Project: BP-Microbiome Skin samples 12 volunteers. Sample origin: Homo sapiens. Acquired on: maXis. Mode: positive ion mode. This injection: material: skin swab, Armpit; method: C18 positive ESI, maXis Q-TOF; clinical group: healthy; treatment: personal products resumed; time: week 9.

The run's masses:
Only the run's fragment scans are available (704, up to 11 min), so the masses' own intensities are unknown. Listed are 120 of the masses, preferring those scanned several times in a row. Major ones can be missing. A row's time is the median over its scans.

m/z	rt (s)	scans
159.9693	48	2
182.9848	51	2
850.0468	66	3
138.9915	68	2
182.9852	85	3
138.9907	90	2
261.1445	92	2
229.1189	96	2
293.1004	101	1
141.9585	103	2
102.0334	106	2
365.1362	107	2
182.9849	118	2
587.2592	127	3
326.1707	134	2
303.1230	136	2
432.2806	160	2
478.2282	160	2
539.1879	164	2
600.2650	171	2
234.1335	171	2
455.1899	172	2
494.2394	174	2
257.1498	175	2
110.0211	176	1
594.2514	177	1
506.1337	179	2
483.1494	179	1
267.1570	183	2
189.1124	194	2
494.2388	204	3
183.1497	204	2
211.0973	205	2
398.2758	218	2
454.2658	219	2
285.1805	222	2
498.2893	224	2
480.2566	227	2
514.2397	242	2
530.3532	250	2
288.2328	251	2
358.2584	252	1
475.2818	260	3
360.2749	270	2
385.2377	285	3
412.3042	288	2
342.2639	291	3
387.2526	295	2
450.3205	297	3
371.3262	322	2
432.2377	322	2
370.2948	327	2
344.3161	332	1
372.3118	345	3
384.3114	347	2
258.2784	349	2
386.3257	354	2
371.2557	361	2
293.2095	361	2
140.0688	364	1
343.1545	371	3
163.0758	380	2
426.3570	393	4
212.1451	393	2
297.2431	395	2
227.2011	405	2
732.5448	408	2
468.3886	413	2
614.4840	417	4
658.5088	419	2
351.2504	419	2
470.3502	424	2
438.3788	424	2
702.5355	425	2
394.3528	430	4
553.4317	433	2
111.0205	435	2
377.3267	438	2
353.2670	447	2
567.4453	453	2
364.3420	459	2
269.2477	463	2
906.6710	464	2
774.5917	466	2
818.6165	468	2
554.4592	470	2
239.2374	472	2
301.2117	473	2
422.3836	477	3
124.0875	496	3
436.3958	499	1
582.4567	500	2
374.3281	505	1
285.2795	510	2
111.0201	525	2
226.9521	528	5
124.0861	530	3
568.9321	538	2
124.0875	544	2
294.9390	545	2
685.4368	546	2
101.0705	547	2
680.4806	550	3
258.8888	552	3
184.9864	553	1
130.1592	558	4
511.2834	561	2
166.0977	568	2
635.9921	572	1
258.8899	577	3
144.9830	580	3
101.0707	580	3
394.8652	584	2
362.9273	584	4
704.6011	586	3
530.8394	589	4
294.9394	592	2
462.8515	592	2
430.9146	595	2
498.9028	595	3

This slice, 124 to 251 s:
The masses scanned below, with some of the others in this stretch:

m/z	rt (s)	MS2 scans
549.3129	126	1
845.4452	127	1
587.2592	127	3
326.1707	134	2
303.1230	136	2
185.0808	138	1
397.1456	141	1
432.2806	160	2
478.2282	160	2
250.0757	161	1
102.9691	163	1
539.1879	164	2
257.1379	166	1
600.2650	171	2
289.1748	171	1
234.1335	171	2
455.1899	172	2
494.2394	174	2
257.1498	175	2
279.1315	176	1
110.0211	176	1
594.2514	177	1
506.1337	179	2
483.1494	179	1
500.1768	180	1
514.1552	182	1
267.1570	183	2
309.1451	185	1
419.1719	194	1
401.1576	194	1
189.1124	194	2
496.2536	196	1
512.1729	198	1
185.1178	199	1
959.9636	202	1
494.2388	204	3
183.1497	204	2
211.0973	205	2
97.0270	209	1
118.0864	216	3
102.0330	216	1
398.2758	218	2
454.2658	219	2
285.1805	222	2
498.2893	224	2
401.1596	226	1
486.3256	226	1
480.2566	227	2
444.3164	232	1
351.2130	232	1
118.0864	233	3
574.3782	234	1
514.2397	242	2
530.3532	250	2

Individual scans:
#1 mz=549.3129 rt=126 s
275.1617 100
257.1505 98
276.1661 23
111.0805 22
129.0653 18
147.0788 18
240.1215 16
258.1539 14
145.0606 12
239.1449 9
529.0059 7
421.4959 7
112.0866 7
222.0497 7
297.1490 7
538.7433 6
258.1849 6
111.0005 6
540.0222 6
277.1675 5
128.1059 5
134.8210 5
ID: Ion formula C24H45N4O10+; adduct and structure open. (p = 0.96).
Assigned peaks:
111.0805 C7H11O+
128.1059 C7H14NO+
129.0653 C5H9N2O2+
145.0606 C5H9N2O3+
222.0497 C9H8N3O4+
239.1449 C17H19O+
257.1505 C12H21N2O4+
258.1849 C17H24NO+
297.1490 C19H21O3+

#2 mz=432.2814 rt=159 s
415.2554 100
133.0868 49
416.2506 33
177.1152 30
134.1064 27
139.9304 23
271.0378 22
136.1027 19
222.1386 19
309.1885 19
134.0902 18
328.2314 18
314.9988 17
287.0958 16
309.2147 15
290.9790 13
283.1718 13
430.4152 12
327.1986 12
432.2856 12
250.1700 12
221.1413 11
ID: Ion formula C18H42NO10+; adduct and structure open. Another ion of the same compound would help confirm this. (p = 0.92).
Assigned peaks:
133.0868 C6H13O3+
327.1986 C14H31O8+
415.2554 C18H39O10+ (loss of NH3)
416.2506 C17H38NO10+ (loss of CH4)

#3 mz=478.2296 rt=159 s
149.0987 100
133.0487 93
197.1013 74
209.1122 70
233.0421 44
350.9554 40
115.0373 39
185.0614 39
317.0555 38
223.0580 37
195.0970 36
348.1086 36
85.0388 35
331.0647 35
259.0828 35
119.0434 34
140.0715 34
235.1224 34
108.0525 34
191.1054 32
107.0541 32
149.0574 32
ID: Ion formula C21H36NO11+; adduct and structure open. A better scan would help confirm this.

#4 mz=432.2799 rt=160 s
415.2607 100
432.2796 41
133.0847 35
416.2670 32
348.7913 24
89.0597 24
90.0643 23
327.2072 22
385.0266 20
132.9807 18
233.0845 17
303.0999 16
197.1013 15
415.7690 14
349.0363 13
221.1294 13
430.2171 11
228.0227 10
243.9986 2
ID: Ion formula C18H42NO10+; adduct and structure open. A better scan would help confirm this. Much of the strong signal is not assigned to this ion.

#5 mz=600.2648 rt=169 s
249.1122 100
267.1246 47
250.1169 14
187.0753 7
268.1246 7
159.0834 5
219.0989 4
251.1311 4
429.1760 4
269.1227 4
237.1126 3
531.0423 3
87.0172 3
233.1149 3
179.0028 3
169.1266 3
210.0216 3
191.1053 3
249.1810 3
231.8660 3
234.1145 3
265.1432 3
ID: Ion formula C28H42NO13+; adduct and structure open. (p = 1.00).
Assigned peaks:
187.0753 C12H11O2+
249.1122 C14H17O4+

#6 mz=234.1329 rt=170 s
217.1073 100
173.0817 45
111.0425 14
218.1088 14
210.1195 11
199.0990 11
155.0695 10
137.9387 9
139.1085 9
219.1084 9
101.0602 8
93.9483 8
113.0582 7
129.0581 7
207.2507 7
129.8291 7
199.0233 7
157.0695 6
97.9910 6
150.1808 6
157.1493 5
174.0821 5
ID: Tentative composition C10H20NO5+. (p = 0.84).
Assigned peaks:
101.0602 C5H9O2+
111.0425 C6H7O2+
113.0582 C6H9O2+
155.0695 C8H11O3+
173.0817 C8H13O4+ (loss of C2H7NO)
217.1073 C10H17O5+ (loss of NH3)

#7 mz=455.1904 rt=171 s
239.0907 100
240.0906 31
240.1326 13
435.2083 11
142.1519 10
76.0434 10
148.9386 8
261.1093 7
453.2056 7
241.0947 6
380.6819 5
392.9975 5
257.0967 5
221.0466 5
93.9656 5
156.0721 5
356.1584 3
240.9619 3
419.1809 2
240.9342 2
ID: Reads as metal adduct ion. (p = 0.53)

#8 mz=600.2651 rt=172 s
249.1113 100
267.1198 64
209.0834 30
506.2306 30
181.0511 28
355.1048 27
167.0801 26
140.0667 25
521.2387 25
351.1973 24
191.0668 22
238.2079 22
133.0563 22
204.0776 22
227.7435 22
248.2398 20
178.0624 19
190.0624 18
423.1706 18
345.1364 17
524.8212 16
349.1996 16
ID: Tentative composition C28H42NO13+. (p = 0.87).
Assigned peaks:
249.1113 C14H17O4+
345.1364 C12H25O11+
349.1996 C20H29O5+
355.1048 C16H19O9+
521.2387 C27H37O10+ (loss of CH5NO3)

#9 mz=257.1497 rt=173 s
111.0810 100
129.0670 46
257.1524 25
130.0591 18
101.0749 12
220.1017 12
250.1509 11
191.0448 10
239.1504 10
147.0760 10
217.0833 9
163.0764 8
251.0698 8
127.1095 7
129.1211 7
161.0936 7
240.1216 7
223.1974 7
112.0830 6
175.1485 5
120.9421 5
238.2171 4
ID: Ion C12H21N2O4+, likely [M+H]+ of C12H20N2O4; structure open. A better scan would help confirm this. (p = 0.85).
Assigned peaks:
111.0810 C7H11O+
129.0670 C5H9N2O2+
147.0760 C5H11N2O3+
163.0764 C10H11O2+
240.1216 C12H18NO4+ (loss of NH3)
Candidates for C12H20N2O4 [M+H]+, with the chance of each:
N(2)-[(2E)-3-methylhex-2-enoyl]-glutamine, CCCC(C)=CC(=O)NC(CCC(N)=O)C(=O)O 0.12
5-amino-2-(hept-2-enoylamino)-5-oxopentanoic acid, CCCCC=CC(=O)NC(CCC(N)=O)C(=O)O (in silico) 0.09
something else 0.79

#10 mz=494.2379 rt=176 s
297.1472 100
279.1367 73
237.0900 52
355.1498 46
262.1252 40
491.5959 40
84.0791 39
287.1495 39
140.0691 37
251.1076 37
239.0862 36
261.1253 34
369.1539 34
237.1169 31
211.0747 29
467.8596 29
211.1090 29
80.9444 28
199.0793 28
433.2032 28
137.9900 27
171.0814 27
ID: Tentative composition C25H36NO9+. A better scan would help confirm this. (p = 0.79).
Assigned peaks:
171.0814 C12H11O+
199.0793 C6H15O7+
211.0747 C14H11O2+
237.0900 C16H13O2+
239.0862 C19H11+
251.1076 C17H15O2+
261.1253 C19H17O+
287.1495 C14H23O6+
297.1472 C19H21O3+
369.1539 C18H25O8+

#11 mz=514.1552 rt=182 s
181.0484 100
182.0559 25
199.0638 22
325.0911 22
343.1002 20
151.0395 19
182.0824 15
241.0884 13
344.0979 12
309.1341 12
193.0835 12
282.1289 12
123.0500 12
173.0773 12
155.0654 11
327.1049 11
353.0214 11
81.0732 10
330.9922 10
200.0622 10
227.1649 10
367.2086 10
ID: Ion formula C22H28NO13+; adduct and structure open. (p = 0.91).
Assigned peaks:
151.0395 C8H7O3+
181.0484 C9H9O4+
182.0824 C9H12NO3+
227.1649 C13H23O3+
282.1289 C21H16N+
309.1341 C16H21O6+
325.0911 C15H17O8+
327.1049 C15H19O8+
330.9922 C11H7O12+
343.1002 C15H19O9+
344.0979 C14H18NO9+

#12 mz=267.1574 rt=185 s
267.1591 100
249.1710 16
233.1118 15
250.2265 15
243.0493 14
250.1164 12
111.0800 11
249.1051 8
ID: Tentative composition C15H23O4+. A better scan would help confirm this.

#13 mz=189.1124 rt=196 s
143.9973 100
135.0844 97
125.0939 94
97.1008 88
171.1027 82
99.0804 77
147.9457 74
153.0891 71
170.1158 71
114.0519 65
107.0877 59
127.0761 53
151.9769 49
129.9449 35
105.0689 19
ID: Losses from the precursor: H2O to 171.1027. By mass alone: 127.0761 C7H11O2+, 97.1008 C7H13+.

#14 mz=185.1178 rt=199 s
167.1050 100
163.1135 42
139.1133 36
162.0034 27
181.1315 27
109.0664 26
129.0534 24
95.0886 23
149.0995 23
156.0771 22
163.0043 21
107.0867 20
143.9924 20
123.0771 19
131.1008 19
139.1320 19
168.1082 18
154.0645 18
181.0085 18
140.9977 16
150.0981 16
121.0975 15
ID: Ion C10H17O3+, likely [M+H]+ of C10H16O3; structure open. Much of the strong signal is not assigned to this ion.

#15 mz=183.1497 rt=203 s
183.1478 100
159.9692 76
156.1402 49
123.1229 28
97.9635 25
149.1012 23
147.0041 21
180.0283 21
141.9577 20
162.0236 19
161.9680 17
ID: Ion formula C10H19N2O+; adduct and structure open. A better scan would help confirm this. Much of the strong signal is not assigned to this ion.

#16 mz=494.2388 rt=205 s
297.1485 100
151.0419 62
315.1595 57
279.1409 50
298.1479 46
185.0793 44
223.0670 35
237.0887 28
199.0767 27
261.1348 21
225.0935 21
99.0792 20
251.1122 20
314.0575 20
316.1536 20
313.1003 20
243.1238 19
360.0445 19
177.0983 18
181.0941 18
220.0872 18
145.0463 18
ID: Tentative composition C25H36NO9+. (p = 0.60).
Assigned peaks:
99.0792 C6H11O+
185.0793 C9H13O4+
199.0767 C13H11O2+
237.0887 C16H13O2+
243.1238 C12H19O5+
251.1122 C10H19O7+
261.1348 C12H21O6+
279.1409 C12H23O7+
297.1485 C19H21O3+
298.1479 C11H24NO8+
315.1595 C19H23O4+
316.1536 C18H22NO4+

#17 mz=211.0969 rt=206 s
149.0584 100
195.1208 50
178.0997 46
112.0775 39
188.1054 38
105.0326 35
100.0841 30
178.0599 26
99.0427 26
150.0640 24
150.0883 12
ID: Tentative composition C11H15O4+.

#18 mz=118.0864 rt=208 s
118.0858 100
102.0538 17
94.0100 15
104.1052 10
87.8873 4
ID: Ion formula C5H12NO2+; adduct and structure open.

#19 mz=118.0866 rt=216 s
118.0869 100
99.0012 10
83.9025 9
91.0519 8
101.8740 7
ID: Ion formula C5H12NO2+; adduct and structure open.

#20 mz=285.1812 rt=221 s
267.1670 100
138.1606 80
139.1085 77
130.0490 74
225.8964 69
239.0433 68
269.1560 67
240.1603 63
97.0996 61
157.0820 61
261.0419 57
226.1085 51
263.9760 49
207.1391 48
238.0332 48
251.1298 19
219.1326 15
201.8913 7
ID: Losses from the precursor: CH3NO to 240.1603, C3H9N to 226.1085. By mass alone: 97.0996 C7H13+.

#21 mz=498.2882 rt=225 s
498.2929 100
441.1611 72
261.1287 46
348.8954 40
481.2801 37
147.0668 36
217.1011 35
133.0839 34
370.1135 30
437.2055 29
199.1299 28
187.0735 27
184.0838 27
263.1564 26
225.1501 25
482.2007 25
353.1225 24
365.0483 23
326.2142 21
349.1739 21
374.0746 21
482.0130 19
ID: Ion formula C22H44NO11+; adduct and structure open. A better scan would help confirm this. Much of the strong signal is not assigned to this ion.

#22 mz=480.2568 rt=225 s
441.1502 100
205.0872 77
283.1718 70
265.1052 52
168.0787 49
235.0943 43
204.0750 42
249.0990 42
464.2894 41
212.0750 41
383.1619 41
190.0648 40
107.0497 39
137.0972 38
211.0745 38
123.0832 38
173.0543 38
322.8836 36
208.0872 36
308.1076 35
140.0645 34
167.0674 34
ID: By mass alone: 173.0543 C6H9N2O4+, 137.0972 C9H13O+.

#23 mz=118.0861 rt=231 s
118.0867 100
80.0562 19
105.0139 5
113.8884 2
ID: Tentative composition C5H12NO2+.

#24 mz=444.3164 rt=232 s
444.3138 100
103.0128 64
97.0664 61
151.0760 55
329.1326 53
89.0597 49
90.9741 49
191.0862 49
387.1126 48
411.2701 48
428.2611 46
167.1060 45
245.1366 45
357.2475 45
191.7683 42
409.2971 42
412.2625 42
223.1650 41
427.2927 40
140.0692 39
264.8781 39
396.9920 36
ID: Tentative composition C20H46NO9+. This spectrum alone may not be enough to confirm it. Much of the strong signal is not assigned to this ion.

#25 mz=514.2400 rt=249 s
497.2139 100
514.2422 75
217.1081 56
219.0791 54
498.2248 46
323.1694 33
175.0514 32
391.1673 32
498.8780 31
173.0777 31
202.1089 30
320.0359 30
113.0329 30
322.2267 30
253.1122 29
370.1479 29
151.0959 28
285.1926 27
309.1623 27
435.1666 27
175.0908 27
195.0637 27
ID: Losses from the precursor: NH3 to 497.2139.

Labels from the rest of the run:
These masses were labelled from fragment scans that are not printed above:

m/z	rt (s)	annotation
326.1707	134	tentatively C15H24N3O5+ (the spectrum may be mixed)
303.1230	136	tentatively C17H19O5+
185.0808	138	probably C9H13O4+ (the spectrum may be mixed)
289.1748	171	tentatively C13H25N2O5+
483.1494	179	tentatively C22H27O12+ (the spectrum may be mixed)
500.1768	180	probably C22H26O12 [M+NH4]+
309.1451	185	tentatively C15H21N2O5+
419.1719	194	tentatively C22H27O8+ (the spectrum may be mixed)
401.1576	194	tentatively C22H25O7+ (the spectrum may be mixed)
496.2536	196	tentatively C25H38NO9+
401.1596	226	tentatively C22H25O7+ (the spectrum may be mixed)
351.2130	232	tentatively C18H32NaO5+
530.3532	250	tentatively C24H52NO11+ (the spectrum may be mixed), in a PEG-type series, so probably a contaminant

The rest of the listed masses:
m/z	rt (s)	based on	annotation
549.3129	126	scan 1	C24H45N4O10+
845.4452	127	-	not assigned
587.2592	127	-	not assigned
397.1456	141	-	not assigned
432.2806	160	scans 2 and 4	probably C18H42NO10+
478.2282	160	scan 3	probably C21H36NO11+
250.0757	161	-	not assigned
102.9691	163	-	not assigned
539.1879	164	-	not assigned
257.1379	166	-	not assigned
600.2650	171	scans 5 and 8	C28H42NO13+
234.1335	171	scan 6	tentatively C10H20NO5+
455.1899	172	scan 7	probably a metal adduct ion
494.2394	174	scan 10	tentatively C25H36NO9+
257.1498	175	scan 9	probably C12H20N2O4 [M+H]+
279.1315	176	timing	probably [M+Na]+ of the molecule that gives 257.1498 (C12H20N2O4)
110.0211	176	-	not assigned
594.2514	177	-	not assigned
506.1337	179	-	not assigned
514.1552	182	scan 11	C22H28NO13+
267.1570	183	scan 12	tentatively C15H23O4+
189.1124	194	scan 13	not assigned
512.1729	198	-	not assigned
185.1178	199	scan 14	probably C10H16O3 [M+H]+ (the spectrum may be mixed)
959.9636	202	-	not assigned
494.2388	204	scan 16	tentatively C25H36NO9+
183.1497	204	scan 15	probably C10H19N2O+ (the spectrum may be mixed)
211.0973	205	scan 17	tentatively C11H15O4+
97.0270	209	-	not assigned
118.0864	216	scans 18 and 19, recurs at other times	probably C5H12NO2+ (perhaps background, or a peak's tail)
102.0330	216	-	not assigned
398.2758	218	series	probably an ethoxylated polymer, in a series 44.026 Da apart in neutral mass
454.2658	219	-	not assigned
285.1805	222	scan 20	not assigned
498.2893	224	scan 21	probably C22H44NO11+ (the spectrum may be mixed)
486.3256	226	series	probably an ethoxylated polymer, in a series 44.026 Da apart in neutral mass
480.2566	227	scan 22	not assigned
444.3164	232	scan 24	tentatively C20H46NO9+ (the spectrum may be mixed)
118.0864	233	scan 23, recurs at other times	tentatively C5H12NO2+ (perhaps background, or a peak's tail)
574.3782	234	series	probably an ethoxylated polymer, in a series 44.026 Da apart in neutral mass
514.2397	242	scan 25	not assigned

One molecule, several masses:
- At 175 s, 2 masses probably come from one molecule, C12H20N2O4: 257.1498 [M+H]+ and 279.1315 [M+Na]+.